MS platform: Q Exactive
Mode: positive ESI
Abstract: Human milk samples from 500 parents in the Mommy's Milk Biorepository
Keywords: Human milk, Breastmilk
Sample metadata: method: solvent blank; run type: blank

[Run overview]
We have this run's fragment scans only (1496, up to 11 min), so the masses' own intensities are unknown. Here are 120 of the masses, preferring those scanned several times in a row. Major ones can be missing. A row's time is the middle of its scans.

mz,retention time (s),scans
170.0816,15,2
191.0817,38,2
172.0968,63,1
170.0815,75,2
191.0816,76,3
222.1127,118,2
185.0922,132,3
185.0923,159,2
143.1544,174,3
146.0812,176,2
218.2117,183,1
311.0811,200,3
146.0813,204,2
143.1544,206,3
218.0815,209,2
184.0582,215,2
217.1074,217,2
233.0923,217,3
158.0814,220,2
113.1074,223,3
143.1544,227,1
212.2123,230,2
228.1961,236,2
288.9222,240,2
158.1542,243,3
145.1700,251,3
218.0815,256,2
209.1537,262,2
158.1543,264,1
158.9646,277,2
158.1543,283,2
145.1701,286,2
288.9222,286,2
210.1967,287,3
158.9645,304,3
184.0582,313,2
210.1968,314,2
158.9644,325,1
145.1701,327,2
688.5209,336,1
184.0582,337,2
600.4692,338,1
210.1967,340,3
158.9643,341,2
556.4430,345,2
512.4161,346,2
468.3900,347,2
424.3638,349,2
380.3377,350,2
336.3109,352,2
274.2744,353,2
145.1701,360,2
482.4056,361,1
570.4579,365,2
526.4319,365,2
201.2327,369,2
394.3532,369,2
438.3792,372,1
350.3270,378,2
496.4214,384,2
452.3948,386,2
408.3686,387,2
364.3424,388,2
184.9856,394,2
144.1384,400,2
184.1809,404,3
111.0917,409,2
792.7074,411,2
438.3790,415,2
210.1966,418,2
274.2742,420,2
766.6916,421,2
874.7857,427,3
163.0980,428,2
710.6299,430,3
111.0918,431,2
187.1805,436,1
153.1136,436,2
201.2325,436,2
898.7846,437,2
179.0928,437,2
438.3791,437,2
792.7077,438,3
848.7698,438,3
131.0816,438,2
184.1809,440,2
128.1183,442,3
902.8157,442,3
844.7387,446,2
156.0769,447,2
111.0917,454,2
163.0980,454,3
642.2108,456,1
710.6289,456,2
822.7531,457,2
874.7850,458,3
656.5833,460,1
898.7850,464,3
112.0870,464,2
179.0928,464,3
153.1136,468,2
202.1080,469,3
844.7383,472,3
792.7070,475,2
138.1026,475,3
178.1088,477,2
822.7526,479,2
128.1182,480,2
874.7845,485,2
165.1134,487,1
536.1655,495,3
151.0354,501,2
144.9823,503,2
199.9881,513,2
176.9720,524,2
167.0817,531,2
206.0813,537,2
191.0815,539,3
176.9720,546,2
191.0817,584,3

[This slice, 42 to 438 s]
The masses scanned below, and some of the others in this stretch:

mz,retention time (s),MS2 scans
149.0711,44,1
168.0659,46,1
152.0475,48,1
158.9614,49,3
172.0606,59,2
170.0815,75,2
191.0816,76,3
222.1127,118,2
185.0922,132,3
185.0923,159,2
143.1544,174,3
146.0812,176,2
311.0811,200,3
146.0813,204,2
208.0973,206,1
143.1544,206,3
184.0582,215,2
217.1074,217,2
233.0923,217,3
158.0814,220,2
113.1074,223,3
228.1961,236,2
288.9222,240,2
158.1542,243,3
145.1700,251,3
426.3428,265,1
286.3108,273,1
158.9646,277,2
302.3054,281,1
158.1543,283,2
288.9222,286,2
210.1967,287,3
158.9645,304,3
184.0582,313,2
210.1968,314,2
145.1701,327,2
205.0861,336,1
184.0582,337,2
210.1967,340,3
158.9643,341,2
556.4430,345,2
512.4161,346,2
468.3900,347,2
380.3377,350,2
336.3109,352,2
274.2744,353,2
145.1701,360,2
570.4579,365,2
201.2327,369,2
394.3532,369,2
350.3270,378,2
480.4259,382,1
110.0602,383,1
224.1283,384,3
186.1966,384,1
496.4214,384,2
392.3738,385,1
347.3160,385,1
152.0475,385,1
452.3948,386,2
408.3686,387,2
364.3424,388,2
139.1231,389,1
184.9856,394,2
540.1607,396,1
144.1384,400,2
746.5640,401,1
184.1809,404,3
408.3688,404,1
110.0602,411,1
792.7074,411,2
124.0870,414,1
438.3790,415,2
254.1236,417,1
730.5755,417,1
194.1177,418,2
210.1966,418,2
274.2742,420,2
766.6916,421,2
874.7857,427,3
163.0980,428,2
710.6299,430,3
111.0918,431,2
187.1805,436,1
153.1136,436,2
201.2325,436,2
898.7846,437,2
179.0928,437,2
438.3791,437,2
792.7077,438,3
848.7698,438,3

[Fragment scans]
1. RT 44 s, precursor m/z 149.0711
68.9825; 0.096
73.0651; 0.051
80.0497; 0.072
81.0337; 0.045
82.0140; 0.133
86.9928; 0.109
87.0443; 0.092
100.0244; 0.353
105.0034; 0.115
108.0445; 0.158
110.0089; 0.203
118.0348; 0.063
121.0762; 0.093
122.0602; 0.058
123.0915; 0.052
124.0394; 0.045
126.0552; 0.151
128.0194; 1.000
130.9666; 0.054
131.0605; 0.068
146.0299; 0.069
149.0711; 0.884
Composition C8H9N2O+; not identified further. This ion alone may not settle the call. Some main peaks are unassigned, so the spectrum may be mixed.

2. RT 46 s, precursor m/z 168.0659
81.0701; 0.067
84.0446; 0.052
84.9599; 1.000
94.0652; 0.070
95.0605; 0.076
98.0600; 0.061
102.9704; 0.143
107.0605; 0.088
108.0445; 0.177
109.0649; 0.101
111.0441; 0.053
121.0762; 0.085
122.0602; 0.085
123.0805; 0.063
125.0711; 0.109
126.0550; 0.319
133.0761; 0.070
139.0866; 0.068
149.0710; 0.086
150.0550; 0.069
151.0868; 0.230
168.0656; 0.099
Ion formula probably C8H10NO3+. Some main peaks are unassigned, so the spectrum may be mixed.

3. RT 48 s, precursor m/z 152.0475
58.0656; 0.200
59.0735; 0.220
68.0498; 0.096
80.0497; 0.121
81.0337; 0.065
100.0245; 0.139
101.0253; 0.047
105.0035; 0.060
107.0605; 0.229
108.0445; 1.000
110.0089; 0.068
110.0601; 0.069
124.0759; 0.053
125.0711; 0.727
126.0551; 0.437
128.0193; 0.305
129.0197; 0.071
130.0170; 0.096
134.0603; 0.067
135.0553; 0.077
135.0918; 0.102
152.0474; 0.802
Ion formula probably C6H11KNO+. This ion alone may not settle the call. Some main peaks are unassigned, so the spectrum may be mixed.

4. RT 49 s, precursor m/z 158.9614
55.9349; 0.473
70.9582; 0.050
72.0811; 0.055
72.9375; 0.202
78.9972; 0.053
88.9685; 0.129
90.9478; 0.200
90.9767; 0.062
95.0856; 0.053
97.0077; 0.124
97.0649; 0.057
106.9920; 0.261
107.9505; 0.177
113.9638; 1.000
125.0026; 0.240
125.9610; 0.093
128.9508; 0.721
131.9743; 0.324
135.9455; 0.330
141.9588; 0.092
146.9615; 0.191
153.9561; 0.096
Likely salt cluster ion. Confidence 0.80.

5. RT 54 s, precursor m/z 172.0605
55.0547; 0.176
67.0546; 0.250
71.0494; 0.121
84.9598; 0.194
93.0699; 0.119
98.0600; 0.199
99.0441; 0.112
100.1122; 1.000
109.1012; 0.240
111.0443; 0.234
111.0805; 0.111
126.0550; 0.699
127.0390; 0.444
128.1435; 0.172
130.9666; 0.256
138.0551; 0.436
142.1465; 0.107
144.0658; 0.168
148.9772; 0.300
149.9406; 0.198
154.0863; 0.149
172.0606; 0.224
Composition C7H10NO4+; not identified further. A better scan would help confirm this.

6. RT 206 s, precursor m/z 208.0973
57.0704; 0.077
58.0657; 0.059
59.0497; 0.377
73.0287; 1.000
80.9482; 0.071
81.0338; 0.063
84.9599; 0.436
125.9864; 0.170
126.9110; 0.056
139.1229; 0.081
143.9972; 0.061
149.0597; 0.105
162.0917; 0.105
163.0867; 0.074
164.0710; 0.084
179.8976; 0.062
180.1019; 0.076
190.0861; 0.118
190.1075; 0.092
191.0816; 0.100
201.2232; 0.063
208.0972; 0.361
Composition C11H14NO3+; not identified further. Confidence 0.99.
Annotated peaks: m/z 57.0704 C4H9+ | m/z 58.0657 C3H8N+ | m/z 59.0497 C3H7O+ | m/z 73.0287 C3H5O2+ | m/z 81.0338 C5H5O+ | m/z 149.0597 C9H9O2+ | m/z 162.0917 C10H12NO+ | m/z 164.0710 C9H10NO2+ | m/z 180.1019 C10H14NO2+ | m/z 190.0861 C11H12NO2+ | m/z 208.0972 C11H14NO3+ (precursor)

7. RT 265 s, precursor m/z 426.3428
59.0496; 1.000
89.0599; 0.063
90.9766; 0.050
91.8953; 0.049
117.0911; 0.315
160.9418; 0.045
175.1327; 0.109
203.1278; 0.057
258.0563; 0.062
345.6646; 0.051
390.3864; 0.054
Ion C21H48NO7+, likely [M+NH4]+ of C21H44O7; structure open. Confidence 0.93. Likely class: Organooxygen compounds.
Chance of each structure for C21H44O7 [M+NH4]+: 13% CC(O)COC(C)COC(C)COC(C)COC(C)COC(C)COC(C)C (in silico) | 9% CC(C)OC(C)COC(C)COC(C)COC(C)COC(C)COC(C)CO | 3% CCCOC(C)COC(C)COC(C)COC(C)COC(C)COC(C)CO (in silico) | 75% not listed
Annotated peaks: m/z 59.0496 C3H7O+ | m/z 89.0599 C4H9O2+ | m/z 117.0911 C6H13O2+ | m/z 175.1327 C9H19O3+ | m/z 203.1278 C10H19O4+

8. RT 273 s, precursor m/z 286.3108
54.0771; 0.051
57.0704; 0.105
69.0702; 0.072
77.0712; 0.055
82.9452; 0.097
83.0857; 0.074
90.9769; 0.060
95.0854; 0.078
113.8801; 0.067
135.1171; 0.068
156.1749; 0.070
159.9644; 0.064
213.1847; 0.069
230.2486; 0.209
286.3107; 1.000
Ion C18H40NO+, likely [M+H]+ of C18H39NO; structure open. Confidence 0.92.
Annotated peaks: m/z 57.0704 C4H9+ | m/z 69.0702 C5H9+ | m/z 83.0857 C6H11+ | m/z 95.0854 C7H11+ | m/z 156.1749 C10H22N+ | m/z 230.2486 C14H32NO+ | m/z 286.3107 C18H40NO+ (precursor)

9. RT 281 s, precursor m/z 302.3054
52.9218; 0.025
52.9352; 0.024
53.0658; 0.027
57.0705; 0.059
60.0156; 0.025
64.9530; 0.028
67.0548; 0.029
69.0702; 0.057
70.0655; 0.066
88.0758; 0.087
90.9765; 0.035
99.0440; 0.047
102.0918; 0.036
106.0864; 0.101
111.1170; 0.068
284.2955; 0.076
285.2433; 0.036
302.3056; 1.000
Ion C18H40NO2+, likely [M+H]+ of C18H39NO2; structure open. Confidence 0.74.
Chance of each structure: 18% 2,2'-(Tetradecylimino)diethanol, CCCCCCCCCCCCCCN(CCO)CCO as [M+H]+ | 7% stearic acid, CCCCCCCCCCCCCCCCCC(=O)O as [M+NH4]+ | 75% not listed
Annotated peaks: m/z 57.0705 C4H9+ | m/z 67.0548 C5H7+ | m/z 69.0702 C5H9+ | m/z 70.0655 C4H8N+ | m/z 88.0758 C4H10NO+ | m/z 102.0918 C5H12NO+ | m/z 106.0864 C4H12NO2+ | m/z 111.1170 C8H15+ | m/z 284.2955 C18H38NO+ | m/z 302.3056 C18H40NO2+ (precursor)

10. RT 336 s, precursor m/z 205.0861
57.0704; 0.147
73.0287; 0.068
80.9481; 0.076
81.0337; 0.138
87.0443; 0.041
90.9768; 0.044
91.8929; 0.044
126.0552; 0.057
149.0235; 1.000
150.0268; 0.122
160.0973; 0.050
Composition C12H13O3+; not identified further. Confidence 1.00.
Chance of each structure for C12H14O4 [M+H-H2O]+: 12% Monobutyl phthalate, CCCCOC(=O)c1ccccc1C(=O)O | 88% not listed
Annotated peaks: m/z 57.0704 C4H9+ | m/z 73.0287 C3H5O2+ | m/z 81.0337 C5H5O+ | m/z 87.0443 C4H7O2+ | m/z 149.0235 C8H5O3+

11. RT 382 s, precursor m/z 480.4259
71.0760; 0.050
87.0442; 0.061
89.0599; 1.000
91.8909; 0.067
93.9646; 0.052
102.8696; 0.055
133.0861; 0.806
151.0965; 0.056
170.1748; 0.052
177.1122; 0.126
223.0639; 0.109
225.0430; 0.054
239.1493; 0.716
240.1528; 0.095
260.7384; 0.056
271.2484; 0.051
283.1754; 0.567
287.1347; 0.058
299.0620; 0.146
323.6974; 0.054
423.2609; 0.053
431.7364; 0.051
[M+NH4]+ of C26H54O6; a weak lead is 2-[2-[2-[2-(2-hexadecoxyethoxy)ethoxy]ethoxy]ethoxy]ethanol, CCCCCCCCCCCCCCCCOCCOCCOCCOCCOCCO or something close to it. Confidence 0.51.
Annotated peaks: m/z 87.0442 C4H7O2+ | m/z 151.0965 C6H15O4+ | m/z 239.1493 C10H23O6+

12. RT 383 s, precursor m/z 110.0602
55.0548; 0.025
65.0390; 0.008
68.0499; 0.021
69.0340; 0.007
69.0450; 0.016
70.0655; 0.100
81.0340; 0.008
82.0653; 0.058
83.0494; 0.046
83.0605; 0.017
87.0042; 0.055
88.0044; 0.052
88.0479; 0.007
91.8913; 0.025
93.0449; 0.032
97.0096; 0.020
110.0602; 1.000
Ion formula probably C6H8NO+. Confidence 0.82.
Annotated peaks: m/z 55.0548 C4H7+ | m/z 65.0390 C5H5+ | m/z 68.0499 C4H6N+ | m/z 69.0340 C4H5O+ | m/z 81.0340 C5H5O+ | m/z 82.0653 C5H8N+ | m/z 83.0494 C5H7O+ | m/z 110.0602 C6H8NO+ (precursor)

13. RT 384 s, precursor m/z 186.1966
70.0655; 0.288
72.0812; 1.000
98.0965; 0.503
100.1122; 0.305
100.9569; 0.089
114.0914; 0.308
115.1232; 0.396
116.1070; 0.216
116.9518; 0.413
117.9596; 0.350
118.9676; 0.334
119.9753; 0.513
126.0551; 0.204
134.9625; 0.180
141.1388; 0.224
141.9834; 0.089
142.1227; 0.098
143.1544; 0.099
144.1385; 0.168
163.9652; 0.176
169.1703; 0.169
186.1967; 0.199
Ion C10H24N3+, likely [M+H]+ of C10H23N3; structure open. Confidence 0.86.
Annotated peaks: m/z 70.0655 C4H8N+ | m/z 72.0812 C4H10N+ | m/z 98.0965 C6H12N+ | m/z 100.1122 C6H14N+ | m/z 115.1232 C6H15N2+ | m/z 141.1388 C8H17N2+ | m/z 143.1544 C8H19N2+ | m/z 169.1703 C10H21N2+ | m/z 186.1967 C10H24N3+ (precursor)

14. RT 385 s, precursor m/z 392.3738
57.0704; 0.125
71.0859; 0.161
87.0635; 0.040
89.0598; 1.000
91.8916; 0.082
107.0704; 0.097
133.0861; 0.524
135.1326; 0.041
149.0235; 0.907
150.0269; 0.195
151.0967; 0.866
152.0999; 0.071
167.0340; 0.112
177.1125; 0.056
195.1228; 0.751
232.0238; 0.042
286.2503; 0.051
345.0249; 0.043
[M+NH4]+ of C22H46O4; a weak lead is 2-[2-(2-hexadecoxyethoxy)ethoxy]ethanol, CCCCCCCCCCCCCCCCOCCOCCOCCO or something close to it. Confidence 0.54.
Annotated peaks: m/z 57.0704 C4H9+ | m/z 71.0859 C5H11+ | m/z 107.0704 C4H11O3+ | m/z 151.0967 C6H15O4+

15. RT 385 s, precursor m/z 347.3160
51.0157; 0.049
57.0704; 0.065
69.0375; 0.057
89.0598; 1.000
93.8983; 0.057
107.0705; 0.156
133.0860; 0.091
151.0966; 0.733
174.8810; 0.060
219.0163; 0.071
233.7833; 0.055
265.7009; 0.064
Likely 2-[2-(2-tetradecoxyethoxy)ethoxy]ethanol, CCCCCCCCCCCCCCOCCOCCOCCO or a close isomer (C20H42O4, [M+H]+). Confidence 0.73. Likely class: Organooxygen compounds.
Annotated peaks: m/z 57.0704 C4H9+ | m/z 107.0705 C4H11O3+ | m/z 151.0966 C6H15O4+

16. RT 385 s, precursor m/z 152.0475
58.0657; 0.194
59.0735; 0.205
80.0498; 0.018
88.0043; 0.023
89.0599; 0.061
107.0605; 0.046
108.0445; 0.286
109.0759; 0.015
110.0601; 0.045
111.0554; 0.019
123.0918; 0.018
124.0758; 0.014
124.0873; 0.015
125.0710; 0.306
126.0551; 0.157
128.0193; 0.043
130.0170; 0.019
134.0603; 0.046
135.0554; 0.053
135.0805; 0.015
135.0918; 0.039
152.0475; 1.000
Composition C6H11KNO+; not identified further. This ion alone may not settle the call.

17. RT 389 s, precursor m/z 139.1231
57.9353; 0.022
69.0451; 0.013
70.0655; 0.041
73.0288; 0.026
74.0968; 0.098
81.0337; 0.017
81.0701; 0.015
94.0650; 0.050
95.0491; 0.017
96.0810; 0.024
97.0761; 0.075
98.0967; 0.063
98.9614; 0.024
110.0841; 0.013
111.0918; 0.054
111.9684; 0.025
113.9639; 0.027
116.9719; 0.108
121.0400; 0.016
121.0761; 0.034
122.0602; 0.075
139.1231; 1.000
Ion formula probably C8H15N2+. Confidence 0.88.
Annotated peaks: m/z 69.0451 C3H5N2+ | m/z 70.0655 C4H8N+ | m/z 74.0968 C4H12N+ | m/z 81.0701 C6H9+ | m/z 94.0650 C6H8N+ | m/z 96.0810 C6H10N+ | m/z 97.0761 C5H9N2+ | m/z 98.0967 C6H12N+ | m/z 111.0918 C6H11N2+ | m/z 139.1231 C8H15N2+ (precursor)

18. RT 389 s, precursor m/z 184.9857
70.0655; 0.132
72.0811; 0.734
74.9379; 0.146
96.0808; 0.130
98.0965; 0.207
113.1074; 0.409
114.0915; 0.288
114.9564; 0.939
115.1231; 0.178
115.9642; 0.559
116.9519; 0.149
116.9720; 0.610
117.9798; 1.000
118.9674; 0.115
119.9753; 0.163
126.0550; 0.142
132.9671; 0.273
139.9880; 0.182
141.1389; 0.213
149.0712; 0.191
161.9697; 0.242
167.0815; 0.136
Likely inorganic or metal-containing ion. A better scan would help confirm this. Confidence 0.78.

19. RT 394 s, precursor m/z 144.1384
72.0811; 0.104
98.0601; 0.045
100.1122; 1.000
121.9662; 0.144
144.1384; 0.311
Ion C8H18NO+, likely [M+H]+ of C8H17NO; structure open. Confidence 0.72.
Annotated peaks: m/z 72.0811 C4H10N+ | m/z 100.1122 C6H14N+ | m/z 144.1384 C8H18NO+ (precursor)

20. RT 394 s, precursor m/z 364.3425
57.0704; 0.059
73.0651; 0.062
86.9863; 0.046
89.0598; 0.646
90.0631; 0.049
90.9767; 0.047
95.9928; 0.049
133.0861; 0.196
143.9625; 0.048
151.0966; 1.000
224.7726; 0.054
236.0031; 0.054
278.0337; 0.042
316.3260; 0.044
Elutes with scan 15, and together they fit one molecule, C20H42O4, as [M+H]+ there and [M+NH4]+ here. That would make the ion C20H46NO4+.
Chance of each structure for C20H42O4 [M+NH4]+: 51% 2-[2-(2-tetradecoxyethoxy)ethoxy]ethanol, CCCCCCCCCCCCCCOCCOCCOCCO | 5% 2-[2-(2-tetradecan-2-yloxyethoxy)ethoxy]ethanol, CCCCCCCCCCCCC(C)OCCOCCOCCO | 44% not listed
Annotated peaks: m/z 57.0704 C4H9+ | m/z 73.0651 C4H9O+ | m/z 151.0966 C6H15O4+

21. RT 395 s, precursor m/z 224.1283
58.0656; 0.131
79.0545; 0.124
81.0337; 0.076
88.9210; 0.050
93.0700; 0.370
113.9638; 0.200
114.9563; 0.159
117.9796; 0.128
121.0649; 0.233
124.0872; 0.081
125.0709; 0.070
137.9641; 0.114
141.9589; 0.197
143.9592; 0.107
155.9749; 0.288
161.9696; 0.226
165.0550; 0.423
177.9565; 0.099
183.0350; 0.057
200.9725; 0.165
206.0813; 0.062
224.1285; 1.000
Ion formula probably C12H18NO3+.

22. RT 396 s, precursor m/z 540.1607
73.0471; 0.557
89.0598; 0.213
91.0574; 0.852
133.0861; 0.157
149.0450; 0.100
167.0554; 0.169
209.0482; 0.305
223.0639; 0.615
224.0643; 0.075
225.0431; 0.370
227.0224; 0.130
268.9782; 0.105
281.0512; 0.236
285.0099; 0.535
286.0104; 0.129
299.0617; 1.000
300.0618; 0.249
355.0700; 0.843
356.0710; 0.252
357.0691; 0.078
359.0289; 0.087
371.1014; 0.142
Small ions: 149.0450 C5H9O5+, 133.0861 C6H13O3+, 89.0598 C4H9O2+. Formula: undetermined. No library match.

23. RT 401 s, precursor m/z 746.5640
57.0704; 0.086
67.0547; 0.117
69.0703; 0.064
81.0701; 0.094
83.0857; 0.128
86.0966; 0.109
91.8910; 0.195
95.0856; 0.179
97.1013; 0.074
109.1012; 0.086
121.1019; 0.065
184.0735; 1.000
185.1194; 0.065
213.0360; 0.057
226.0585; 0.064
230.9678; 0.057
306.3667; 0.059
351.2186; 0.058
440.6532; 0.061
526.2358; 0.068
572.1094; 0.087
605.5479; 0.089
Small ions: 109.1012 C8H13+, 97.1013 C7H13+, 95.0856 C7H11+, 86.0966 C5H12N+, 83.0857 C6H11+, 81.0701 C6H9+, 69.0703 C5H9+, 67.0547 C5H7+, 57.0704 C4H9+. Formula: undetermined. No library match.

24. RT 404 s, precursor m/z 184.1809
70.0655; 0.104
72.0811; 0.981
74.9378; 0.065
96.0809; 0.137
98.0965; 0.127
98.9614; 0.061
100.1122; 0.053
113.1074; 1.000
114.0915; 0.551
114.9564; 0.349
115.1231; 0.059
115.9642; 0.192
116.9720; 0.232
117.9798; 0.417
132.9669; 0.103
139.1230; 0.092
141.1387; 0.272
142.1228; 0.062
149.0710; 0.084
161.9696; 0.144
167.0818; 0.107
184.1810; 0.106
Ion formula probably C10H22N3+. Confidence 0.56.
Chance of each structure for C10H23N3O [M+H-H2O]+: 10% N-[4-(4-aminobutylamino)butyl]acetamide, CC(=O)NCCCCNCCCCN | 90% not listed
Annotated peaks: m/z 70.0655 C4H8N+ | m/z 72.0811 C4H10N+ | m/z 96.0809 C6H10N+ | m/z 98.0965 C6H12N+ | m/z 100.1122 C6H14N+ | m/z 113.1074 C6H13N2+ | m/z 115.1231 C6H15N2+ | m/z 139.1230 C8H15N2+ | m/z 141.1387 C8H17N2+ | m/z 184.1810 C10H22N3+ (precursor)

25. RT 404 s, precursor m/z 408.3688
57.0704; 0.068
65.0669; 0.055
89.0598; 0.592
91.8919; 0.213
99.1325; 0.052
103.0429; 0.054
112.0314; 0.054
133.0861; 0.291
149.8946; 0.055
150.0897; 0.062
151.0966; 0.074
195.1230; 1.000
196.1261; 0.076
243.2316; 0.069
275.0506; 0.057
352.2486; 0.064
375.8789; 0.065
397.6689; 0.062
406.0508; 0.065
[M+NH4]+ of C22H46O5; a weak lead is 2-[2-[2-(2-tetradecoxyethoxy)ethoxy]ethoxy]ethanol, CCCCCCCCCCCCCCOCCOCCOCCOCCO or something close to it. Confidence 0.59. Likely class: Organooxygen compounds. A better scan would help confirm this.
Annotated peaks: m/z 57.0704 C4H9+ | m/z 151.0966 C6H15O4+ | m/z 195.1230 C8H19O5+

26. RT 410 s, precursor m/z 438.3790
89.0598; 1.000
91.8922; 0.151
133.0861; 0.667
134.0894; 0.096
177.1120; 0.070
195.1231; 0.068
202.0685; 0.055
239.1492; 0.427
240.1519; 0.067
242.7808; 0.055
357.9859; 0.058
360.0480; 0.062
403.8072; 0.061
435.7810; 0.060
Ion C23H52NO6+, likely [M+NH4]+ of C23H48O6; structure open. Confidence 0.88. Likely class: Organooxygen compounds.
Chance of each structure for C23H48O6 [M+NH4]+: 13% 2-[2-[2-[2-(2-tridecoxyethoxy)ethoxy]ethoxy]ethoxy]ethanol, CCCCCCCCCCCCCOCCOCCOCCOCCOCCO | 8% CCCCCCCCCCCC(C)OCCOCCOCCOCCOCCO (in silico) | 3% CCCCCCCC(CCCCC)OCCOCCOCCOCCOCCO | 76% not listed
Annotated peaks: m/z 195.1231 C8H19O5+ | m/z 239.1492 C10H23O6+

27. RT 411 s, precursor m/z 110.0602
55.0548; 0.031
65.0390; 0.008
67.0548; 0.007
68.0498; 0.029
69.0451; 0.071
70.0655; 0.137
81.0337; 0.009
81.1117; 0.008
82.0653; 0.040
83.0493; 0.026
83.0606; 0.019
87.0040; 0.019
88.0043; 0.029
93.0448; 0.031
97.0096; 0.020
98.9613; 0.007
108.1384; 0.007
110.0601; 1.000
Ion formula probably C6H8NO+. Confidence 0.82.
Annotated peaks: m/z 55.0548 C4H7+ | m/z 65.0390 C5H5+ | m/z 67.0548 C5H7+ | m/z 68.0498 C4H6N+ | m/z 81.0337 C5H5O+ | m/z 82.0653 C5H8N+ | m/z 83.0493 C5H7O+ | m/z 110.0601 C6H8NO+ (precursor)

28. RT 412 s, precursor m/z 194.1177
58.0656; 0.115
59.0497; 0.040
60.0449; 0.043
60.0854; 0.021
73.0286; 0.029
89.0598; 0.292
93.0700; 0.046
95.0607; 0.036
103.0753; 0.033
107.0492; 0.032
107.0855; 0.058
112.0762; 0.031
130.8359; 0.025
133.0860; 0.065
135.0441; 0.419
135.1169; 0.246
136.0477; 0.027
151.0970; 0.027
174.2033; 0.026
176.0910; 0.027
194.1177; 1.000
Ion formula probably C11H16NO2+. Confidence 0.80.
Annotated peaks: m/z 58.0656 C3H8N+ | m/z 59.0497 C3H7O+ | m/z 60.0449 C2H6NO+ | m/z 73.0286 C3H5O2+ | m/z 93.0700 C7H9+ | m/z 103.0753 C5H11O2+ | m/z 107.0492 C7H7O+ | m/z 107.0855 C8H11+ | m/z 112.0762 C6H10NO+ | m/z 135.0441 C8H7O2+ | m/z 135.1169 C10H15+ | m/z 194.1177 C11H16NO2+ (precursor)

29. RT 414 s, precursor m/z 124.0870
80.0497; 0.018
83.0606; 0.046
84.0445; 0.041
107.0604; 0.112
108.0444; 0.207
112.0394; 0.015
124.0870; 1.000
Ion C6H10N3+, likely [M+H]+ of C6H9N3; structure open.

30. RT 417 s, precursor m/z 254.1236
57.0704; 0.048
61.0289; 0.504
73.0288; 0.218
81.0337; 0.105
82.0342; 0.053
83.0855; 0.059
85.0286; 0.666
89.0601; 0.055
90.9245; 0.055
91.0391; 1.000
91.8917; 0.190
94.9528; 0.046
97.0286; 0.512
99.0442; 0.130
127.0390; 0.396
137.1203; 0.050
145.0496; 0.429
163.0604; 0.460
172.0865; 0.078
Ion C9H20NO7+, likely [M+NH4]+ of C9H16O7; structure open. Confidence 0.86.
Chance of each structure for C9H16O7 [M+NH4]+: 20% 2-(hydroxymethyl)-6-(oxiran-2-ylmethoxy)oxane-3,4,5-triol, OCC1OC(OCC2CO2)C(O)C(O)C1O | 6% OCC1OC(OC2CC2O)C(O)C(O)C1O | 4% CC(=O)COC1OC(CO)C(O)C(O)C1O | 70% not listed
Annotated peaks: m/z 57.0704 C4H9+ | m/z 61.0289 C2H5O2+ | m/z 73.0288 C3H5O2+ | m/z 81.0337 C5H5O+ | m/z 83.0855 C6H11+ | m/z 85.0286 C4H5O2+ | m/z 89.0601 C4H9O2+ | m/z 91.0391 C3H7O3+ | m/z 97.0286 C5H5O2+ | m/z 99.0442 C5H7O2+ | m/z 127.0390 C6H7O3+ | m/z 145.0496 C6H9O4+ | m/z 163.0604 C6H11O5+

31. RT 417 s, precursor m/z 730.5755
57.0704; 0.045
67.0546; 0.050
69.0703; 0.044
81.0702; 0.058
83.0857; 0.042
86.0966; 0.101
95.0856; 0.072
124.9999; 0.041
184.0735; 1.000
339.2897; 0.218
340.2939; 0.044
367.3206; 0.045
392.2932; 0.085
Composition C41H81NO7P+; not identified further. Confidence 0.91. Likely class: Glycerophospholipids.
Annotated peaks: m/z 57.0704 C4H9+ | m/z 67.0546 C5H7+ | m/z 69.0703 C5H9+ | m/z 81.0702 C6H9+ | m/z 83.0857 C6H11+ | m/z 86.0966 C5H12N+ | m/z 95.0856 C7H11+ | m/z 124.9999 C2H6O4P+ | m/z 184.0735 C5H15NO4P+ | m/z 339.2897 C21H39O3+ | m/z 367.3206 C23H43O3+ | m/z 392.2932 C20H43NO4P+

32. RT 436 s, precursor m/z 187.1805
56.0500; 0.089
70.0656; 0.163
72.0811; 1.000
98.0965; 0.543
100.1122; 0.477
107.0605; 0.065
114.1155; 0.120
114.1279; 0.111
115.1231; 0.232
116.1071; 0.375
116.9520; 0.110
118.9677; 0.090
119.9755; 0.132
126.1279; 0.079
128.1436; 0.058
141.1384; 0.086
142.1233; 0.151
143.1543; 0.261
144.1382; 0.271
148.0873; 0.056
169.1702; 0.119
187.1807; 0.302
Ion formula probably C10H23N2O+. Confidence 0.82.
Annotated peaks: m/z 56.0500 C3H6N+ | m/z 70.0656 C4H8N+ | m/z 72.0811 C4H10N+ | m/z 98.0965 C6H12N+ | m/z 100.1122 C6H14N+ | m/z 114.1279 C7H16N+ | m/z 115.1231 C6H15N2+ | m/z 116.1071 C6H14NO+ | m/z 126.1279 C8H16N+ | m/z 128.1436 C8H18N+ | m/z 141.1384 C8H17N2+ | m/z 142.1233 C8H16NO+ | m/z 143.1543 C8H19N2+ | m/z 144.1382 C8H18NO+ | m/z 169.1702 C10H21N2+ | m/z 187.1807 C10H23N2O+ (precursor)

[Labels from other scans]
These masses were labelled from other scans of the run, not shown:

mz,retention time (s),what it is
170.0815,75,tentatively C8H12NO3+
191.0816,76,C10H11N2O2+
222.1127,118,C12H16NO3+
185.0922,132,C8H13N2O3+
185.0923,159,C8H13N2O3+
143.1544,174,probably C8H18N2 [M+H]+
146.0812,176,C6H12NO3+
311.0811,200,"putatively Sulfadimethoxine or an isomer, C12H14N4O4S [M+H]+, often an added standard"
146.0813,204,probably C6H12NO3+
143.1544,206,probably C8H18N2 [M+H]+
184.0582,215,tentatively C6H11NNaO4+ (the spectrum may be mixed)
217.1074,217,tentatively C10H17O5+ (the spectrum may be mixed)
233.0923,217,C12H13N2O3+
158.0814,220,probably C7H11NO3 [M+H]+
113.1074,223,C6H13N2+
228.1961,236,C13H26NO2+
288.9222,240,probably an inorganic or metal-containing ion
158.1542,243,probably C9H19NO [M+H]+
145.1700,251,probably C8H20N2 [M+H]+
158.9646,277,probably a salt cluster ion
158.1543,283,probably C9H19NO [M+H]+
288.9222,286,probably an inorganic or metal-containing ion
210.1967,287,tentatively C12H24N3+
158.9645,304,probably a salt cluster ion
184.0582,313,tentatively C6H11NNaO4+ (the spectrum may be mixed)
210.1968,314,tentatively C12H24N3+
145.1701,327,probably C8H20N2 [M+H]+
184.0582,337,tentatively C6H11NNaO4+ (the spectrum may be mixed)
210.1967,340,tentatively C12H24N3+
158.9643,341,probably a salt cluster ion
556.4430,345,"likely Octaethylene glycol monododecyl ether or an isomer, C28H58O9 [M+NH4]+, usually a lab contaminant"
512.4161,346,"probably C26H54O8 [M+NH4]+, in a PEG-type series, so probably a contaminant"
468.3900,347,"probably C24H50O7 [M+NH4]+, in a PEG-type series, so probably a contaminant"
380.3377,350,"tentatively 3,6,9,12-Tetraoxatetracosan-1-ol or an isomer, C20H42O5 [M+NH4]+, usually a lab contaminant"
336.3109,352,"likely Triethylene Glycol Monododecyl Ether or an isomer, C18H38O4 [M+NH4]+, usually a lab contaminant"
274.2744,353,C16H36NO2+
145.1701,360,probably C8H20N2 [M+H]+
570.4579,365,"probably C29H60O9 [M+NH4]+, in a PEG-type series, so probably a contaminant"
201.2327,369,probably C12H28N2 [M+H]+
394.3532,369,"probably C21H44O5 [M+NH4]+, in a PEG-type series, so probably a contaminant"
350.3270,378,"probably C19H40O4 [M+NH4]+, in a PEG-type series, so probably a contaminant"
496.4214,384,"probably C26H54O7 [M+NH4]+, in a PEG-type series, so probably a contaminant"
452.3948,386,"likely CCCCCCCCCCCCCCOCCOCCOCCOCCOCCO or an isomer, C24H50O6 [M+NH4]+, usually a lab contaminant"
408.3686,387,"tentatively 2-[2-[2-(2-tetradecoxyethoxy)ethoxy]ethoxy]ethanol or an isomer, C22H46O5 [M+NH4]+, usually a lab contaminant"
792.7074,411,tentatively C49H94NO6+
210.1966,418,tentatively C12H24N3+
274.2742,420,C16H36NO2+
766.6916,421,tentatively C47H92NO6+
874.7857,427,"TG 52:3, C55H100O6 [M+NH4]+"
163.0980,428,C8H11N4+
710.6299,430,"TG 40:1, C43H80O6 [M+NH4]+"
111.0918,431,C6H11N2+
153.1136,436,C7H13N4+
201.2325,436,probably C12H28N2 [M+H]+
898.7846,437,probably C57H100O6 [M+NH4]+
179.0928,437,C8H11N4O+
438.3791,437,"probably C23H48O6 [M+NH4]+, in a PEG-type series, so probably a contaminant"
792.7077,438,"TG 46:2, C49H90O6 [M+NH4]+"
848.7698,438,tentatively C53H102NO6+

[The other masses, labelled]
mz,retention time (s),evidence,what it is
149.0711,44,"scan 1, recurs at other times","probably C8H9N2O+ (the spectrum may be mixed) (perhaps background, or a peak's tail)"
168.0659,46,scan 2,tentatively C8H10NO3+ (the spectrum may be mixed)
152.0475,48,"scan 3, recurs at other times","tentatively C6H11KNO+ (the spectrum may be mixed) (perhaps background, or a peak's tail)"
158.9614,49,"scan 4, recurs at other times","probably a salt cluster ion (perhaps background, or a peak's tail)"
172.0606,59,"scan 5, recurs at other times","probably C7H10NO4+ (perhaps background, or a peak's tail)"
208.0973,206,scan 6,C11H14NO3+
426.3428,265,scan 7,probably C21H44O7 [M+NH4]+
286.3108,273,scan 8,probably C18H39NO [M+H]+
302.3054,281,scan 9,probably C18H39NO2 [M+H]+
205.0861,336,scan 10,C12H13O3+
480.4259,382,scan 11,"tentatively 2-[2-[2-[2-(2-hexadecoxyethoxy)ethoxy]ethoxy]ethoxy]ethanol or an isomer, C26H54O6 [M+NH4]+, usually a lab contaminant"
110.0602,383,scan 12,tentatively C6H8NO+
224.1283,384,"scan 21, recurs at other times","tentatively C12H18NO3+ (perhaps background, or a peak's tail)"
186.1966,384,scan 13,probably C10H23N3 [M+H]+
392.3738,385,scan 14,"tentatively 2-[2-(2-hexadecoxyethoxy)ethoxy]ethanol or an isomer, C22H46O4 [M+NH4]+, usually a lab contaminant"
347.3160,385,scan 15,"likely 2-[2-(2-tetradecoxyethoxy)ethoxy]ethanol or an isomer, C20H42O4 [M+H]+, usually a lab contaminant"
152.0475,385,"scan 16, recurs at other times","probably C6H11KNO+ (perhaps background, or a peak's tail)"
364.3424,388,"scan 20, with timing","probably [M+NH4]+ of the molecule that gives 347.3160 (likely 2-[2-(2-tetradecoxyethoxy)ethoxy]ethanol or an isomer), usually a lab contaminant"
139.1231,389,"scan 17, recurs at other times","tentatively C8H15N2+ (perhaps background, or a peak's tail)"
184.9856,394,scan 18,probably an inorganic or metal-containing ion
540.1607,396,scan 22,unknown
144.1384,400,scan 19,probably C8H17NO [M+H]+
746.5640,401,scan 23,unknown
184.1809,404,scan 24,tentatively C10H22N3+
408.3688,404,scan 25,"tentatively 2-[2-[2-(2-tetradecoxyethoxy)ethoxy]ethoxy]ethanol or an isomer, C22H46O5 [M+NH4]+, usually a lab contaminant"
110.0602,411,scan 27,tentatively C6H8NO+
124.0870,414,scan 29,probably C6H9N3 [M+H]+
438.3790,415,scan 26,"probably C23H48O6 [M+NH4]+, in a PEG-type series, so probably a contaminant"
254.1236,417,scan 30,probably C9H16O7 [M+NH4]+
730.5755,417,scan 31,C41H81NO7P+
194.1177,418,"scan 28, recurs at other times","tentatively C11H16NO2+ (perhaps background, or a peak's tail)"
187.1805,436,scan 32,tentatively C10H23N2O+

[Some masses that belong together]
- At 385 s, 2 masses probably come from one molecule, likely 2-[2-(2-tetradecoxyethoxy)ethoxy]ethanol or an isomer (C20H42O4), usually a lab contaminant: 347.3160 [M+H]+ and 364.3424 [M+NH4]+.